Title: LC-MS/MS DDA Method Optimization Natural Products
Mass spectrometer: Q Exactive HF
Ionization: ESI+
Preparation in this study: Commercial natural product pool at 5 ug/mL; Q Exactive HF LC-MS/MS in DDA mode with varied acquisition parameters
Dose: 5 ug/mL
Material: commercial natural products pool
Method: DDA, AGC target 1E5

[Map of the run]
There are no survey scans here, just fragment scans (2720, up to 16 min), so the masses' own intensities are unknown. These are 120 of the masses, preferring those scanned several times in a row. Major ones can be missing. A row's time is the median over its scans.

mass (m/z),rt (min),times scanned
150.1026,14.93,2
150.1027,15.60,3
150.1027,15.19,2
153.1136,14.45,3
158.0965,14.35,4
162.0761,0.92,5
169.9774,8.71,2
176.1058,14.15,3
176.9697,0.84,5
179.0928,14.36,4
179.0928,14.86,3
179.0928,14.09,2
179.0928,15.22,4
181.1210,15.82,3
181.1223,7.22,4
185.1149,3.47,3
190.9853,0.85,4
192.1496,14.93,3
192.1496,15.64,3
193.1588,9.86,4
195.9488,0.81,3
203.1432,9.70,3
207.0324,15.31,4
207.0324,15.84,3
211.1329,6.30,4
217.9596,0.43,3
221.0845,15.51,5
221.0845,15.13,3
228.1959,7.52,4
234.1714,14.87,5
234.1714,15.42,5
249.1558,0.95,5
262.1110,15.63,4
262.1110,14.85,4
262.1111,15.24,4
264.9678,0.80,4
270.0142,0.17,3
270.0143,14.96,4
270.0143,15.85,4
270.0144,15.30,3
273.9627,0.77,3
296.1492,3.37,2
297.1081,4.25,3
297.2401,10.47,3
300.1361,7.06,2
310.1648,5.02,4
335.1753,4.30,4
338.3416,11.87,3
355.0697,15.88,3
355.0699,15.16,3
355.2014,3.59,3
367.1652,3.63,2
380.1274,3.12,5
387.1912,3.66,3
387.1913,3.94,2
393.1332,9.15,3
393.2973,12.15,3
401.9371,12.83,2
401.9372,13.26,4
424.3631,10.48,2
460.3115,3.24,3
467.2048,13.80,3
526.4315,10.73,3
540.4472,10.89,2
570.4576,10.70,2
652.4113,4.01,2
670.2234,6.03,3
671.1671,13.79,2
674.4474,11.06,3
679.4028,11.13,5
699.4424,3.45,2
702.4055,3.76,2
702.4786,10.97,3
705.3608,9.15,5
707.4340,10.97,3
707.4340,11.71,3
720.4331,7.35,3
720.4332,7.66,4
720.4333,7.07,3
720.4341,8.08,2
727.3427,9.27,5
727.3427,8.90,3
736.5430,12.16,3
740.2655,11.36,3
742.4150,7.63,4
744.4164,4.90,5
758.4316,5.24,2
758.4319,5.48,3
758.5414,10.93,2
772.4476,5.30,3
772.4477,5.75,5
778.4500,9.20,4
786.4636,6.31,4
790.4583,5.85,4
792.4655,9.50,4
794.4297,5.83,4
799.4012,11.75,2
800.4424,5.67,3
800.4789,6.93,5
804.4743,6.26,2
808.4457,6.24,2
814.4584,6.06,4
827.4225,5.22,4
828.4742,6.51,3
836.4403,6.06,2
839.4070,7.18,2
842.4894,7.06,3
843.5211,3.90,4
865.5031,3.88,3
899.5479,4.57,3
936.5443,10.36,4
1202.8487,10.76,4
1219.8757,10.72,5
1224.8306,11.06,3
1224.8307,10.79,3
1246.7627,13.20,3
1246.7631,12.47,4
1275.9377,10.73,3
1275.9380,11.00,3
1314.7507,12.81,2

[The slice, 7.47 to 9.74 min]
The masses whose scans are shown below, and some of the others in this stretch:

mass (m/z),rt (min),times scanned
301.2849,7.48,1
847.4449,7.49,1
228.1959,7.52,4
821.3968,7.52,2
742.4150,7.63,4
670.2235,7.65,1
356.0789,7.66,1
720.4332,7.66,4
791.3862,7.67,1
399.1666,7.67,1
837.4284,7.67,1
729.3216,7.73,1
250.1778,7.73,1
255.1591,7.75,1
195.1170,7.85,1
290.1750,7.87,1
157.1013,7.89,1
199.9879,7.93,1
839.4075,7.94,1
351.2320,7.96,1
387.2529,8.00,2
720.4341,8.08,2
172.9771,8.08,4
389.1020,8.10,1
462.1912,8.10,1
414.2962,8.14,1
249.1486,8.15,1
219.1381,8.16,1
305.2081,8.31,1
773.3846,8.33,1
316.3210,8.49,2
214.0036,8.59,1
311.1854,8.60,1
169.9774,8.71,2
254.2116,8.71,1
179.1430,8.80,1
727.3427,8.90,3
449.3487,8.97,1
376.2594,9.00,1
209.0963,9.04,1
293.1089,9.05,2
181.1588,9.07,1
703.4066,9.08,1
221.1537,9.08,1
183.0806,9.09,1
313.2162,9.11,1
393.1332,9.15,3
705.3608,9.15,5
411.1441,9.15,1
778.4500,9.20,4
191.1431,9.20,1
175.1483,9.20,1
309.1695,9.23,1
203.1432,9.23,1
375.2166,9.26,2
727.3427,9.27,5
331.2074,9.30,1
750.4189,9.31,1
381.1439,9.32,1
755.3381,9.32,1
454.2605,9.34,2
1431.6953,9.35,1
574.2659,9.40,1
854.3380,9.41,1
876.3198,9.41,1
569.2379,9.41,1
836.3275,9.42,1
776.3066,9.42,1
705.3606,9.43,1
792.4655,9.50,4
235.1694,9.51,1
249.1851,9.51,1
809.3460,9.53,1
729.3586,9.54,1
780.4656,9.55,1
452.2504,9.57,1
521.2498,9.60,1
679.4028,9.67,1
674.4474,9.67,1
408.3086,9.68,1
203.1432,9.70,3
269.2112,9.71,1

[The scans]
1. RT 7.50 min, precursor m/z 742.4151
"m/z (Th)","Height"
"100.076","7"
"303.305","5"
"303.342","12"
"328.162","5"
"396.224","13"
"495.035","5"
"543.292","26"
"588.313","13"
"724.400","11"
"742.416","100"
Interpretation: [M+Na]+ of C40H57N5O7; probably Carfilzomib, CC(C)CC(NC(=O)C(CCc1ccccc1)NC(=O)CN1CCOCC1)C(=O)NC(Cc1ccccc1)C(=O)NC(CC(C)C)C(=O)C1(C)CO1 or a near isomer.
Annotated peaks:
100.076 = C5H10NO+
303.305 = C22H39+
328.162 = C13H22N5O5+
396.224 = C18H30N5O5+
543.292 = C27H42N3NaO7+•
742.416 = C40H57N5NaO7+ (precursor)

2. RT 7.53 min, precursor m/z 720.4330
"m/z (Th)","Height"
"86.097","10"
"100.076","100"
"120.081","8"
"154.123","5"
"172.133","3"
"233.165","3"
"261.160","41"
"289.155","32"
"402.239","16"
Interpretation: Appears at about the same time as scan 1, and together they fit one molecule, C40H57N5O7, as [M+Na]+ there and [M+H]+ here. [M+H]+ of C40H57N5O7; probably Carfilzomib, CC(C)CC(NC(=O)C(CCc1ccccc1)NC(=O)CN1CCOCC1)C(=O)NC(Cc1ccccc1)C(=O)NC(CC(C)C)C(=O)C1(C)CO1 or a near isomer. Class: Polypeptides.
Annotated peaks:
86.097 = C5H12N+
100.076 = C5H10NO+
120.081 = C8H10N+
154.123 = C9H16NO+
261.160 = C15H21N2O2+
289.155 = C16H21N2O3+
402.239 = C22H32N3O4+

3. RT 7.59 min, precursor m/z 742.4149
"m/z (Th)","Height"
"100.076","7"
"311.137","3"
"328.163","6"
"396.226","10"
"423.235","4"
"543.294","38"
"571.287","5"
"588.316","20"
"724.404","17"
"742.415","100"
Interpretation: [M+Na]+ of C40H57N5O7; probably Carfilzomib, CC(C)CC(NC(=O)C(CCc1ccccc1)NC(=O)CN1CCOCC1)C(=O)NC(Cc1ccccc1)C(=O)NC(CC(C)C)C(=O)C1(C)CO1 or a near isomer. Class: Polypeptides.
Annotated peaks:
100.076 = C5H10NO+
311.137 = C16H20N2NaO3+
396.226 = C21H31N3NaO3+
423.235 = C21H36NaO7+
543.294 = C30H40N4NaO4+ loss of C10H17NO3
588.316 = C31H43N5NaO5+ loss of C9H14O2
724.404 = C40H55N5NaO6+ loss of H2O
742.415 = C40H57N5NaO7+ (precursor)

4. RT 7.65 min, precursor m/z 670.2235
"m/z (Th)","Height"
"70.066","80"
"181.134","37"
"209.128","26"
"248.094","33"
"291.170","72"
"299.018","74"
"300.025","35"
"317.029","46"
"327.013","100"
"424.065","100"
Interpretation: [M+H]+ of C32H40BrN5O6; a weak lead is CC(C)CC1C(=O)N2CCCC2C2(O)OC(NC(=O)C3(O)C=C4c5cccc6[nH]c(Br)c(c56)CC4N(C)C3)(C(C)C)C(=O)N12 or something close to it. Class: Ergoline and derivatives.
Structure candidates for C32H40BrN5O6 [M+H]+, most likely first:
CC(C)CC1C(=O)N2CCCC2C2(O)OC(NC(=O)C3(O)C=C4c5cccc6[nH]c(Br)c(c56)CC4N(C)C3)(C(C)C)C(=O)N12: 0.26
CCC(C)C1C(=O)N2CCCC2C2(O)OC(NC(=O)C3(O)C=C4c5cccc6[nH]c(Br)c(c56)CC4N(C)C3)(C(C)C)C(=O)N12 (in silico): 0.06
other: 0.68
Annotated peaks:
70.066 = C4H8N+
181.134 = C10H17N2O+
209.128 = C11H17N2O2+
291.170 = C16H23N2O3+
299.018 = C15H12BrN2+
317.029 = C15H14BrN2O+
327.013 = C16H12BrN2O+
424.065 = C21H19BrN3O2+

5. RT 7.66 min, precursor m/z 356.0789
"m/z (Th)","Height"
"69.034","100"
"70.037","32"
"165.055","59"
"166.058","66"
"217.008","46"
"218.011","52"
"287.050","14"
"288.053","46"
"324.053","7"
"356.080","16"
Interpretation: Likely metal adduct ion.

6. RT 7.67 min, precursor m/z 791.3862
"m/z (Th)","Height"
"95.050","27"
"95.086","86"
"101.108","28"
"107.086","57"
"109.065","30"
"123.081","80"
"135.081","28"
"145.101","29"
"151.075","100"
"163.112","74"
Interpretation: [M+H]+ of C42H54N4O11; a weak lead is COC1C=COC2(C)Oc3c(C)c(O)c4c(O)c(c5c(c4c3C2=O)=NC2(CCNCC2)N=5)NC(=O)C(C)=CC=CC(C)C(O)C(C)C(O)C(C)C(OC(C)=O)C1C or something close to it.
Annotated peaks:
95.050 = C6H7O+
95.086 = C7H11+
101.108 = C5H13N2+
107.086 = C8H11+
109.065 = C7H9O+
123.081 = C8H11O+
135.081 = C9H11O+
145.101 = C11H13+
151.075 = C9H11O2+
163.112 = C11H15O+

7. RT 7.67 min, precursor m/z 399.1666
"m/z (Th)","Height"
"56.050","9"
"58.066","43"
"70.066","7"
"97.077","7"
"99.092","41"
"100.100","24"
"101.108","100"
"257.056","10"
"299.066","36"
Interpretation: Ion formula probably C20H23N4O5+. Possibly formed in the source.
Annotated peaks:
56.050 = C3H6N+
58.066 = C3H8N+
70.066 = C4H8N+
97.077 = C5H9N2+
99.092 = C5H11N2+
101.108 = C5H13N2+
257.056 = C13H9N2O4+ loss of C7H14N2O
299.066 = C15H11N2O5+ loss of C5H12N2

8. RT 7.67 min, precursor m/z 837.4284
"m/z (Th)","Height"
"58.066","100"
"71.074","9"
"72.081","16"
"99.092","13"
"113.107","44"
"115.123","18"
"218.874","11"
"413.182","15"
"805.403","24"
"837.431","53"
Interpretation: Likely formula C44H60N4O12 ([M+H]+, ion C44H61N4O12+).
Structure candidates for C44H60N4O12 [M+H]+, most likely first:
Rifametane, CCN(CC)C(C)=NN=Cc1c2c(O)c3c(O)c(C)c4c(c3c1O)C(=O)C(C)(OC=CC(OC)C(C)C(OC(C)=O)C(C)C(O)C(C)C(O)C(C)C=CC=C(C)C(=O)N2)O4: 0.24
CCN1CCN(N=Cc2c3c(O)c4c(O)c(C)c5c(c4c2O)C(=O)C(C)(OC=CC(OC)C(C)C(OC(C)=O)C(C)C(O)C(C)C(O)C(C)C=CC=C(C)C(=O)N3)O5)CC1: 0.23
COC1C=COC2(C)Oc3c(C)c(O)c4c(O)c(c(C=NN5CCCN(C)CC5)c(O)c4c3C2=O)NC(=O)C(C)=CC=CC(C)C(O)C(C)C(O)C(C)C(OC(C)=O)C1C: 0.07
other: 0.46
Annotated peaks:
58.066 = C3H8N+
72.081 = C4H10N+
99.092 = C5H11N2+
113.107 = C6H13N2+
115.123 = C6H15N2+
805.403 = C43H57N4O11+ loss of CH4O
837.431 = C44H61N4O12+ (precursor)

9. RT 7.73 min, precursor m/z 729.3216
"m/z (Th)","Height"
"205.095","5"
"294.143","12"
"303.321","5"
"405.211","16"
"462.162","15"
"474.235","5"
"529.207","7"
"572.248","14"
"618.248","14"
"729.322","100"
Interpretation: Ion formula probably C36H46N6NaO9+.
Structure candidates for C36H46N6O9 [M+Na]+, most likely first:
CC1CC2C(=O)OCC(NC(=O)C(Cc3ccccc3)NC(=O)Cc3ccco3)C(=O)N3CCCC3C(=O)N(C)C(C)C(=O)NC(C)C(=O)N2C1 (in silico): 0.12
CC1CC2C(=O)OCC(NC(=O)C(Cc3ccccc3)NC(=O)C=CC=CC=O)C(=O)N3CCCC3C(=O)N(C)C(C)C(=O)NC(C)C(=O)N2C1 (in silico): 0.04
other: 0.84
Annotated peaks:
205.095 = C9H14N2NaO2+
294.143 = C12H21N3NaO4+
462.162 = C20H24N5O8+
474.235 = C23H32N5O6+
529.207 = C27H30N4NaO6+
572.248 = C29H35N5NaO6+ loss of C7H11NO3
729.322 = C36H46N6NaO9+ (precursor)

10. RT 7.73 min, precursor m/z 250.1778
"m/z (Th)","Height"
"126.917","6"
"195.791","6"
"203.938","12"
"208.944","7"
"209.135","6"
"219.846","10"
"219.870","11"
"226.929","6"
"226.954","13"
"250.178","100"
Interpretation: The ion is C13H25NNaO2+. This ion alone may not settle the call.

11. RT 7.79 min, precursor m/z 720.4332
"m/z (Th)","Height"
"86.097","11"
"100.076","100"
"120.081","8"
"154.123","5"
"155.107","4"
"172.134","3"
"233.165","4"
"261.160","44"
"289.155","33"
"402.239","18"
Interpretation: This mass peaks at the same time as that of scan 1, and the two masses fit one molecule, C40H57N5O7, as [M+Na]+ there and [M+H]+ here. [M+H]+ of C40H57N5O7; probably Carfilzomib, CC(C)CC(NC(=O)C(CCc1ccccc1)NC(=O)CN1CCOCC1)C(=O)NC(Cc1ccccc1)C(=O)NC(CC(C)C)C(=O)C1(C)CO1 or a near isomer. Class: Polypeptides.
Annotated peaks:
86.097 = C5H12N+
100.076 = C5H10NO+
120.081 = C8H10N+
154.123 = C9H16NO+
261.160 = C15H21N2O2+
289.155 = C16H21N2O3+
402.239 = C22H32N3O4+

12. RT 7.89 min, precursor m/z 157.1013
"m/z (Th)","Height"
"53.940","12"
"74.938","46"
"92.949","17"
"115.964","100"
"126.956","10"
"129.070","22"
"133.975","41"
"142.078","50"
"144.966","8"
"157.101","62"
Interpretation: Ion formula probably C12H13+. Much of the strong signal is not assigned to this ion.

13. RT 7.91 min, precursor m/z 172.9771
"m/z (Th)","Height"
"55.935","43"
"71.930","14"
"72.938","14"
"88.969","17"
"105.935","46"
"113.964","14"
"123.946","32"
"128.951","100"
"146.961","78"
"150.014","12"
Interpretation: Likely inorganic or metal-containing ion.

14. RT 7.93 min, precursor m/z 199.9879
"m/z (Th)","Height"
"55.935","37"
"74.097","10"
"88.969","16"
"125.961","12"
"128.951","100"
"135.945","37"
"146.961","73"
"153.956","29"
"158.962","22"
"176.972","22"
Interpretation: Likely inorganic or metal-containing ion.

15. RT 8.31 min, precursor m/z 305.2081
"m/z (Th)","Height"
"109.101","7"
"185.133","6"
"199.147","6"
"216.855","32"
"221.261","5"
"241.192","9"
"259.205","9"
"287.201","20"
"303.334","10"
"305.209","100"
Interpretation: Neutral losses: CH2O2 + H2O to 241.192. Small ions: 109.101 C8H13+.

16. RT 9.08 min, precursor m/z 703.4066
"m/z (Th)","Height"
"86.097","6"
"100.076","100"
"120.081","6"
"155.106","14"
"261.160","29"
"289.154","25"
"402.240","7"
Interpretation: Small ions: 120.081 C8H10N+, 100.076 C5H10NO+, 86.097 C5H12N+.

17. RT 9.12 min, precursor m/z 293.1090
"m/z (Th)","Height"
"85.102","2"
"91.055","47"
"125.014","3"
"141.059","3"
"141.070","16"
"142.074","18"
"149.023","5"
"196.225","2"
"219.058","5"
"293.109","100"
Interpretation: Small ions: 141.070 C11H9+, 91.055 C7H7+.

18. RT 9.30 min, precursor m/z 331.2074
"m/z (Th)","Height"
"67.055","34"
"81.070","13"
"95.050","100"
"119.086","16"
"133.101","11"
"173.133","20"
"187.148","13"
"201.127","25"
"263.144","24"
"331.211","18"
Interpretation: Neutral losses: C5H8 to 263.144. Small ions: 173.133 C13H17+, 133.101 C10H13+, 119.086 C9H11+, 95.050 C6H7O+, 81.070 C6H9+.

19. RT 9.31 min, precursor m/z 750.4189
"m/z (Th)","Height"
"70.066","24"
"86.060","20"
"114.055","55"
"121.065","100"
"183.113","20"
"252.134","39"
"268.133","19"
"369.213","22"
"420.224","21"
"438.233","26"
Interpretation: Ion formula probably C39H56N7O8+.
Annotated peaks:
70.066 = C4H8N+
86.060 = C4H8NO+
114.055 = C5H8NO2+
121.065 = C8H9O+
183.113 = C9H15N2O2+
252.134 = C12H18N3O3+
268.133 = C17H18NO2+
369.213 = C15H27N7O4+•
420.224 = C20H30N5O5+

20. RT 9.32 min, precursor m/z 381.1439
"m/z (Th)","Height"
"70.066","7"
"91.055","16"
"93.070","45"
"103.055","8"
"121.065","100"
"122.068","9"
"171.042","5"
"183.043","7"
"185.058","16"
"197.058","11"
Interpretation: Small ions: 121.065 C8H9O+, 103.055 C8H7+, 93.070 C7H9+, 91.055 C7H7+, 70.066 C4H8N+.

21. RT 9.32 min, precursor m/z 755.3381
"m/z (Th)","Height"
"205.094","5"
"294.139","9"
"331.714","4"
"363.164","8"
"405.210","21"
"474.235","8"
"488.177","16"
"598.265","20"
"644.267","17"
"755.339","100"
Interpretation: Ion formula probably C38H48N6NaO9+. A better scan would help confirm this.
Annotated peaks:
294.139 = C7H21N5NaO6+
474.235 = C23H32N5O6+
598.265 = C31H37N5NaO6+ loss of C7H11NO3
755.339 = C38H48N6NaO9+ (precursor)

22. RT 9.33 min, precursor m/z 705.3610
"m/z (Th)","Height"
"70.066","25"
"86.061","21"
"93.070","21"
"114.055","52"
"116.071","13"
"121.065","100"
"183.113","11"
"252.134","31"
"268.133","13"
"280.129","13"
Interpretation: [M+H]+ of C37H48N6O8; a weak lead is Antibiotic A-54556B, CC=CC=CC=CC(=O)NC(Cc1ccccc1)C(=O)NC1COC(=O)C2CCCN2C(=O)C(C)NC(=O)C(C)N(C)C(=O)C2CCCN2C1=O or something close to it.
Annotated peaks:
70.066 = C4H8N+
86.061 = C4H8NO+
93.070 = C7H9+
114.055 = C5H8NO2+
116.071 = C5H10NO2+
121.065 = C8H9O+
183.113 = C9H15N2O2+
252.134 = C12H18N3O3+
268.133 = C17H18NO2+
280.129 = C13H18N3O4+

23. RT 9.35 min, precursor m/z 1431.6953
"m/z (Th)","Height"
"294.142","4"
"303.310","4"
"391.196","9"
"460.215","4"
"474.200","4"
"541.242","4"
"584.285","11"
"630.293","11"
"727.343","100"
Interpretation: Ion formula probably C74H96N12NaO16+. Much of the strong signal is not assigned to this ion.

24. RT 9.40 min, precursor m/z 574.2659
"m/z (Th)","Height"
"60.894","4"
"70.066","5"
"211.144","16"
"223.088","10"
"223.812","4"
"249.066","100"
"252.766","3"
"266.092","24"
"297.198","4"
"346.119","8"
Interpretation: Ion formula probably C31H36N5O6+.
Annotated peaks:
70.066 = C4H8N+
211.144 = C11H19N2O2+
223.088 = C14H11N2O+
249.066 = C15H9N2O2+
266.092 = C15H12N3O2+
346.119 = C20H16N3O3+

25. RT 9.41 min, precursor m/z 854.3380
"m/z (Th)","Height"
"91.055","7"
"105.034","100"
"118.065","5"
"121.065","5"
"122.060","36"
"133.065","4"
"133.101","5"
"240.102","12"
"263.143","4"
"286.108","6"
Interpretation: Tentatively Paclitaxel, CC(=O)OC1C(=O)C2(C)C(O)CC3OCC3(OC(C)=O)C2C(OC(=O)c2ccccc2)C2(O)CC(OC(=O)C(O)C(NC(=O)c3ccccc3)c3ccccc3)C(C)=C1C2(C)C (C47H51NO14, [M+H]+). Class: Prenol lipids.
Structure candidates for C47H51NO14 [M+H]+, most likely first:
Paclitaxel, CC(=O)OC1C(=O)C2(C)C(O)CC3OCC3(OC(C)=O)C2C(OC(=O)c2ccccc2)C2(O)CC(OC(=O)C(O)C(NC(=O)c3ccccc3)c3ccccc3)C(C)=C1C2(C)C: 0.53
CC(=O)OC1C(=O)C2(C)C(O)CC3OCC3(OC(=O)c3ccccc3)C2C(OC(C)=O)C2(O)CC(OC(=O)C(O)C(NC(=O)c3ccccc3)c3ccccc3)C(C)=C1C2(C)C: 0.05
other: 0.42
Annotated peaks:
91.055 = C7H7+
105.034 = C7H5O+
118.065 = C8H8N+
121.065 = C8H9O+
122.060 = C7H8NO+
133.065 = C9H9O+
133.101 = C10H13+
240.102 = C15H14NO2+
263.143 = C19H19O+
286.108 = C16H16NO4+

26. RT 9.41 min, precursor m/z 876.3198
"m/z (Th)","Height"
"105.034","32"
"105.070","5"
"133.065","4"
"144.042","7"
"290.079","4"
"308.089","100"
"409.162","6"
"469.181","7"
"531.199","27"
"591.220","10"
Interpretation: Elutes with scan 25, and together they fit one molecule, C47H51NO14, as [M+H]+ there and [M+Na]+ here. Tentatively Paclitaxel, CC(=O)OC1C(=O)C2(C)C(O)CC3OCC3(OC(C)=O)C2C(OC(=O)c2ccccc2)C2(O)CC(OC(=O)C(O)C(NC(=O)c3ccccc3)c3ccccc3)C(C)=C1C2(C)C (C47H51NO14, [M+Na]+).
Structure candidates for C47H51NO14 [M+Na]+, most likely first:
Paclitaxel, CC(=O)OC1C(=O)C2(C)C(O)CC3OCC3(OC(C)=O)C2C(OC(=O)c2ccccc2)C2(O)CC(OC(=O)C(O)C(NC(=O)c3ccccc3)c3ccccc3)C(C)=C1C2(C)C: 0.56
CC(=O)OC1C(=O)C2(C)C(O)CC3OCC3(OC(=O)c3ccccc3)C2C(OC(C)=O)C2(O)CC(OC(=O)C(O)C(NC(=O)c3ccccc3)c3ccccc3)C(C)=C1C2(C)C: 0.05
CC(=O)OC1C(=O)C2(C)C(O)CC(OC(C)=O)C3(CO3)C2C(OC(=O)c2ccccc2)C2(O)CC(OC(=O)C(O)C(NC(=O)c3ccccc3)c3ccccc3)C(C)=C1C2(C)C: 0.04
other: 0.35
Annotated peaks:
105.034 = C7H5O+
105.070 = C8H9+
144.042 = C7H7NNaO+
290.079 = C16H13NNaO3+
308.089 = C16H15NNaO4+
409.162 = C22H26NaO6+
469.181 = C33H25O3+
531.199 = C29H32NaO8+
591.220 = C31H36NaO10+

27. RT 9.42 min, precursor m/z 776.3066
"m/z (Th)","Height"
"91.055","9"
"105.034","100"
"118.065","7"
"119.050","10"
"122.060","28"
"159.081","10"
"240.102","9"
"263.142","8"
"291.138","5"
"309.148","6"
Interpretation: Ion formula probably C45H46NO11+.
Structure candidates, most likely first:
CC(=O)OC1C2=C(C)C(OC(=O)C(O)C(NC(=O)c3ccccc3)c3ccccc3)CC(O)(C(OC(=O)c3ccccc3)c3ccccc3C1OC(C)=O)C2(C)C as [M+H]+: 0.14
C=C1C2=CC(=O)C3(C)C(O)CC4OCC4(OC(C)=O)C3C(OC(=O)c3ccccc3)C(O)(CC1OC(=O)C(O)C(NC(=O)c1ccccc1)c1ccccc1)C2(C)C as [M+H-H2O]+: 0.07
other: 0.79
Annotated peaks:
91.055 = C7H7+
105.034 = C7H5O+
118.065 = C8H8N+
119.050 = C8H7O+
122.060 = C7H8NO+
159.081 = C11H11O+
240.102 = C15H14NO2+
291.138 = C20H19O2+
309.148 = C20H21O3+

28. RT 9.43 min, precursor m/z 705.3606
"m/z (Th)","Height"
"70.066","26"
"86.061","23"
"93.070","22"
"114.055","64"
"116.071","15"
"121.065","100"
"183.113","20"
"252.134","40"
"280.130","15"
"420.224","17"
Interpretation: [M+H]+ of C37H48N6O8; a weak lead is Antibiotic A-54556B, CC=CC=CC=CC(=O)NC(Cc1ccccc1)C(=O)NC1COC(=O)C2CCCN2C(=O)C(C)NC(=O)C(C)N(C)C(=O)C2CCCN2C1=O or something close to it. Class: Peptidomimetics.
Annotated peaks:
70.066 = C4H8N+
86.061 = C4H8NO+
93.070 = C7H9+
114.055 = C5H8NO2+
116.071 = C5H10NO2+
121.065 = C8H9O+
183.113 = C9H15N2O2+
252.134 = C12H18N3O3+
280.130 = C13H18N3O4+
420.224 = C20H30N5O5+

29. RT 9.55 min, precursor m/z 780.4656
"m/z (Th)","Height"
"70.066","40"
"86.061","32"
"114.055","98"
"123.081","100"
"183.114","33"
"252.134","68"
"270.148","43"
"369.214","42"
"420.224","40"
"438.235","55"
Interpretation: Small ions: 123.081 C8H11O+, 114.055 C5H8NO2+, 86.061 C4H8NO+.

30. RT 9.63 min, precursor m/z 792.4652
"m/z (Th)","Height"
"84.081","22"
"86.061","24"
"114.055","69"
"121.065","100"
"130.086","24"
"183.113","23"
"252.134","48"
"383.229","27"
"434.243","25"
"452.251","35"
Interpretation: Small ions: 130.086 C6H12NO2+, 121.065 C8H9O+, 114.055 C5H8NO2+, 86.061 C4H8NO+, 84.081 C5H10N+.

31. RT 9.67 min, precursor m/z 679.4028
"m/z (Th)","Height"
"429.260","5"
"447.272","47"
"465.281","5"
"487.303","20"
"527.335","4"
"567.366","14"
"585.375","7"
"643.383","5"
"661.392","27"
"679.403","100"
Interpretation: [M+Na]+ of C35H60O11; a weak lead is Monensin B, COC(C(C)C(=O)O)C(C)C1OC2(CCC(C)(C3CCC(C)(C4OC(C5OC(O)(CO)C(C)CC5C)CC4C)O3)O2)CC(O)C1C or something close to it.
Structure candidates for C35H60O11 [M+Na]+, most likely first:
Monensin B, COC(C(C)C(=O)O)C(C)C1OC2(CCC(C)(C3CCC(C)(C4OC(C5OC(O)(CO)C(C)CC5C)CC4C)O3)O2)CC(O)C1C: 0.21
other: 0.79
Annotated peaks:
447.272 = C24H40NaO6+
487.303 = C27H44NaO6+ loss of C8H16O5
527.335 = C30H48NaO6+ loss of C5H12O5
585.375 = C33H54NaO7+ loss of C2H6O4
661.392 = C35H58NaO10+ loss of H2O
679.403 = C35H60NaO11+ (precursor)

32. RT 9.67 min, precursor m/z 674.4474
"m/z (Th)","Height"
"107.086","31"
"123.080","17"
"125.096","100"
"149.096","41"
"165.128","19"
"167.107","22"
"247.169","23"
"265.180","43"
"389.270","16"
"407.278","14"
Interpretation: Elutes with scan 31, and the two masses fit one molecule, C35H60O11, as [M+Na]+ there and [M+NH4]+ here. [M+NH4]+ of C35H60O11; a weak lead is Monensin B, COC(C(C)C(=O)O)C(C)C1OC2(CCC(C)(C3CCC(C)(C4OC(C5OC(O)(CO)C(C)CC5C)CC4C)O3)O2)CC(O)C1C or something close to it.
Structure candidates for C35H60O11 [M+NH4]+, most likely first:
Monensin B, COC(C(C)C(=O)O)C(C)C1OC2(CCC(C)(C3CCC(C)(C4OC(C5OC(O)(CO)C(C)CC5C)CC4C)O3)O2)CC(O)C1C: 0.24
CCC1(C2OC(C3OC(O)(CO)C(C)CC3C)CC2C)CCC(C2(C)CCC3(CC(O)C(C)C(C(C)C(O)C(C)C(=O)O)O3)O2)O1: 0.05
other: 0.71
Annotated peaks:
107.086 = C8H11+
123.080 = C8H11O+
125.096 = C8H13O+
149.096 = C10H13O+
165.128 = C11H17O+
167.107 = C10H15O2+
247.169 = C16H23O2+
265.180 = C16H25O3+

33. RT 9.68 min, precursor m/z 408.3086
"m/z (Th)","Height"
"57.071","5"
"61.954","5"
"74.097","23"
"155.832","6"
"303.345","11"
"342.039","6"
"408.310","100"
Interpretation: The ion is C22H43NNaO4+. This ion alone may not settle the call.

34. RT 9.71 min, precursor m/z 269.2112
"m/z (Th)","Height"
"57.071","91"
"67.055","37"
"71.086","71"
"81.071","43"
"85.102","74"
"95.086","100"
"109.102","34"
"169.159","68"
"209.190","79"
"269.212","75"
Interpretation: The ion is C16H29O3+.
Annotated peaks:
57.071 = C4H9+
67.055 = C5H7+
71.086 = C5H11+ loss of C11H18O3
81.071 = C6H9+ loss of C10H20O3
85.102 = C6H13+ loss of C10H16O3
95.086 = C7H11+ loss of C9H18O3
109.102 = C8H13+ loss of C8H16O3
169.159 = C11H21O+ loss of C5H8O2
209.190 = C14H25O+ loss of C2H4O2
269.212 = C16H29O3+ (precursor)

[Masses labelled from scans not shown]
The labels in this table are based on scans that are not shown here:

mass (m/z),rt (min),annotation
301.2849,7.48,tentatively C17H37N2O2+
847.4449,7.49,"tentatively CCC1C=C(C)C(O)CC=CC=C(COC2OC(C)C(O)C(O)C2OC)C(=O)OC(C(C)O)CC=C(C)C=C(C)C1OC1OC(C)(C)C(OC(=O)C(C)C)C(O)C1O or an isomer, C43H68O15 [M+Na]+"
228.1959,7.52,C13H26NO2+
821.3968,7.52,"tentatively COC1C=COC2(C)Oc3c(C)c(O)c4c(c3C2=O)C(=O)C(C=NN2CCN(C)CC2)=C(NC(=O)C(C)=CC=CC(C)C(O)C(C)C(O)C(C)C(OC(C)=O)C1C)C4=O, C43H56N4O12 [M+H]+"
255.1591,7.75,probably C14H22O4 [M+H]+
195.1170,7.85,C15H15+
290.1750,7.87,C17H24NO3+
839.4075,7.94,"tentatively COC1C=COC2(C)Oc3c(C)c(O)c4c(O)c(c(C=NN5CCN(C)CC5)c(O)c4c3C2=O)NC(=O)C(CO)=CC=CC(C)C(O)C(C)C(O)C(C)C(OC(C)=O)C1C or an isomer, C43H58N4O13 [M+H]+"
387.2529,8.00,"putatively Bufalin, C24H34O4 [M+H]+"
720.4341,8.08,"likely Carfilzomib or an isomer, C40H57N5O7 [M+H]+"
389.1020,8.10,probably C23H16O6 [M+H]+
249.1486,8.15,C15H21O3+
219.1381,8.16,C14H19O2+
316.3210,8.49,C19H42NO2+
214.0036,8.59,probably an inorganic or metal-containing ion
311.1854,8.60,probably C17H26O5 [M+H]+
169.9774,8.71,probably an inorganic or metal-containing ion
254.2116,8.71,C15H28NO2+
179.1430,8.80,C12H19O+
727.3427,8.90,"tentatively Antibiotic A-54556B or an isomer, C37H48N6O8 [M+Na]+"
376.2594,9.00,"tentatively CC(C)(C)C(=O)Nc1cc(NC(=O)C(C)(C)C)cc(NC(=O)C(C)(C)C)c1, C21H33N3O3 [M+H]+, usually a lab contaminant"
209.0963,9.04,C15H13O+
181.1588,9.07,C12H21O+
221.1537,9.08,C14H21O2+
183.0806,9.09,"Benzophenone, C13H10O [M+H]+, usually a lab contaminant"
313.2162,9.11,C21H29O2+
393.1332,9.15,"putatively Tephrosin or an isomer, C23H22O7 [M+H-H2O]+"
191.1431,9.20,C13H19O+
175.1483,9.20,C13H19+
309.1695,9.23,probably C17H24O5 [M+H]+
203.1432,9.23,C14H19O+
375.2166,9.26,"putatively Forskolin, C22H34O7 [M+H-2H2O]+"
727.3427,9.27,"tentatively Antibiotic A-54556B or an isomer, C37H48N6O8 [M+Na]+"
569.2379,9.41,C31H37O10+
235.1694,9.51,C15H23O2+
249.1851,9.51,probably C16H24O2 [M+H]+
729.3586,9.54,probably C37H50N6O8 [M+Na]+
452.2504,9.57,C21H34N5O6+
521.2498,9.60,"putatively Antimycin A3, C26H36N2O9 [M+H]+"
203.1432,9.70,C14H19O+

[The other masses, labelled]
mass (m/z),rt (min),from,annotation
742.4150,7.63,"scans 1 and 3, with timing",probably [M+Na]+ of the molecule that gives 720.4332 (likely Carfilzomib or an isomer)
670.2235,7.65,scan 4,"tentatively CC(C)CC1C(=O)N2CCCC2C2(O)OC(NC(=O)C3(O)C=C4c5cccc6[nH]c(Br)c(c56)CC4N(C)C3)(C(C)C)C(=O)N12 or an isomer, C32H40BrN5O6 [M+H]+"
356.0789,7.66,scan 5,probably a metal adduct ion
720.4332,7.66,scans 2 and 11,"likely Carfilzomib or an isomer, C40H57N5O7 [M+H]+"
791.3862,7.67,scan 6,"tentatively COC1C=COC2(C)Oc3c(C)c(O)c4c(O)c(c5c(c4c3C2=O)=NC2(CCNCC2)N=5)NC(=O)C(C)=CC=CC(C)C(O)C(C)C(O)C(C)C(OC(C)=O)C1C or an isomer, C42H54N4O11 [M+H]+"
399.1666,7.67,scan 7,tentatively C20H23N4O5+
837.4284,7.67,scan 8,probably C44H60N4O12 [M+H]+
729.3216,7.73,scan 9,tentatively C36H46N6NaO9+
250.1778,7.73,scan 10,probably C13H25NNaO2+
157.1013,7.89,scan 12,tentatively C12H13+ (the spectrum may be mixed)
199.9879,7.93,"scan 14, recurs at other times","probably an inorganic or metal-containing ion (perhaps background, or a peak's tail)"
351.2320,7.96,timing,probably [M+H-2H2O]+ of the molecule that gives 387.2529 (putatively Bufalin)
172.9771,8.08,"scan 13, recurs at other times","probably an inorganic or metal-containing ion (perhaps background, or a peak's tail)"
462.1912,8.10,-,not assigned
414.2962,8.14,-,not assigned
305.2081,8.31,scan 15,not assigned
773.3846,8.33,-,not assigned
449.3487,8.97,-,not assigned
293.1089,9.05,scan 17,not assigned
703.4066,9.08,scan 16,not assigned
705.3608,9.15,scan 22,"tentatively Antibiotic A-54556B or an isomer, C37H48N6O8 [M+H]+"
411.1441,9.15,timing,probably [M+H]+ of the molecule that gives 393.1332 (putatively Tephrosin or an isomer)
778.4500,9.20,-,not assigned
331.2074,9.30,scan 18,not assigned
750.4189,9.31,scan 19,tentatively C39H56N7O8+
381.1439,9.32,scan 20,not assigned
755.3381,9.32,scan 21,tentatively C38H48N6NaO9+
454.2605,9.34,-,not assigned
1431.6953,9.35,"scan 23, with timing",probably [2M+Na]+ of the molecule that gives 705.3606 (tentatively Antibiotic A-54556B or an isomer)
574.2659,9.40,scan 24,tentatively C31H36N5O6+
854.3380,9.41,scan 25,"tentatively Paclitaxel, C47H51NO14 [M+H]+"
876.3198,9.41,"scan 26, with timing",probably [M+Na]+ of the molecule that gives 854.3380 (tentatively Paclitaxel)
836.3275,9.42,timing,probably [M+H-H2O]+ of the molecule that gives 854.3380 (tentatively Paclitaxel)
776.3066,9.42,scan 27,tentatively C45H46NO11+
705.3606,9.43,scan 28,"tentatively Antibiotic A-54556B or an isomer, C37H48N6O8 [M+H]+"
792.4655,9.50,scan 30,not assigned
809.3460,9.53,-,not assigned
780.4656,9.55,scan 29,not assigned
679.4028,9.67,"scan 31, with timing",probably [M+Na]+ of the molecule that gives 674.4474 (tentatively Monensin B or an isomer)
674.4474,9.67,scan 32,"tentatively Monensin B or an isomer, C35H60O11 [M+NH4]+"
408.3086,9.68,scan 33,probably C22H43NNaO4+
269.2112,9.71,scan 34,C16H29O3+

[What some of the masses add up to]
- At 7.66 min, 2 masses probably come from one molecule, likely Carfilzomib or an isomer (C40H57N5O7): 720.4332 [M+H]+ and 742.4150 [M+Na]+.
- At 8.00 min, 2 masses probably come from one molecule, putatively Bufalin (C24H34O4): 387.2529 [M+H]+ and 351.2320 [M+H-2H2O]+.
- At 9.15 min, 2 masses probably come from one molecule, putatively Tephrosin or an isomer (C23H22O7): 393.1332 [M+H-H2O]+ and 411.1441 [M+H]+.
- At 9.41 min, 3 masses probably come from one molecule, tentatively Paclitaxel (C47H51NO14): 854.3380 [M+H]+, 876.3198 [M+Na]+ and 836.3275 [M+H-H2O]+.
- At 9.43 min, 2 masses probably come from one molecule, tentatively Antibiotic A-54556B or an isomer (C37H48N6O8): 705.3606 [M+H]+ and 1431.6953 [2M+Na]+.
- At 9.67 min, 2 masses probably come from one molecule, tentatively Monensin B or an isomer (C35H60O11): 674.4474 [M+NH4]+ and 679.4028 [M+Na]+.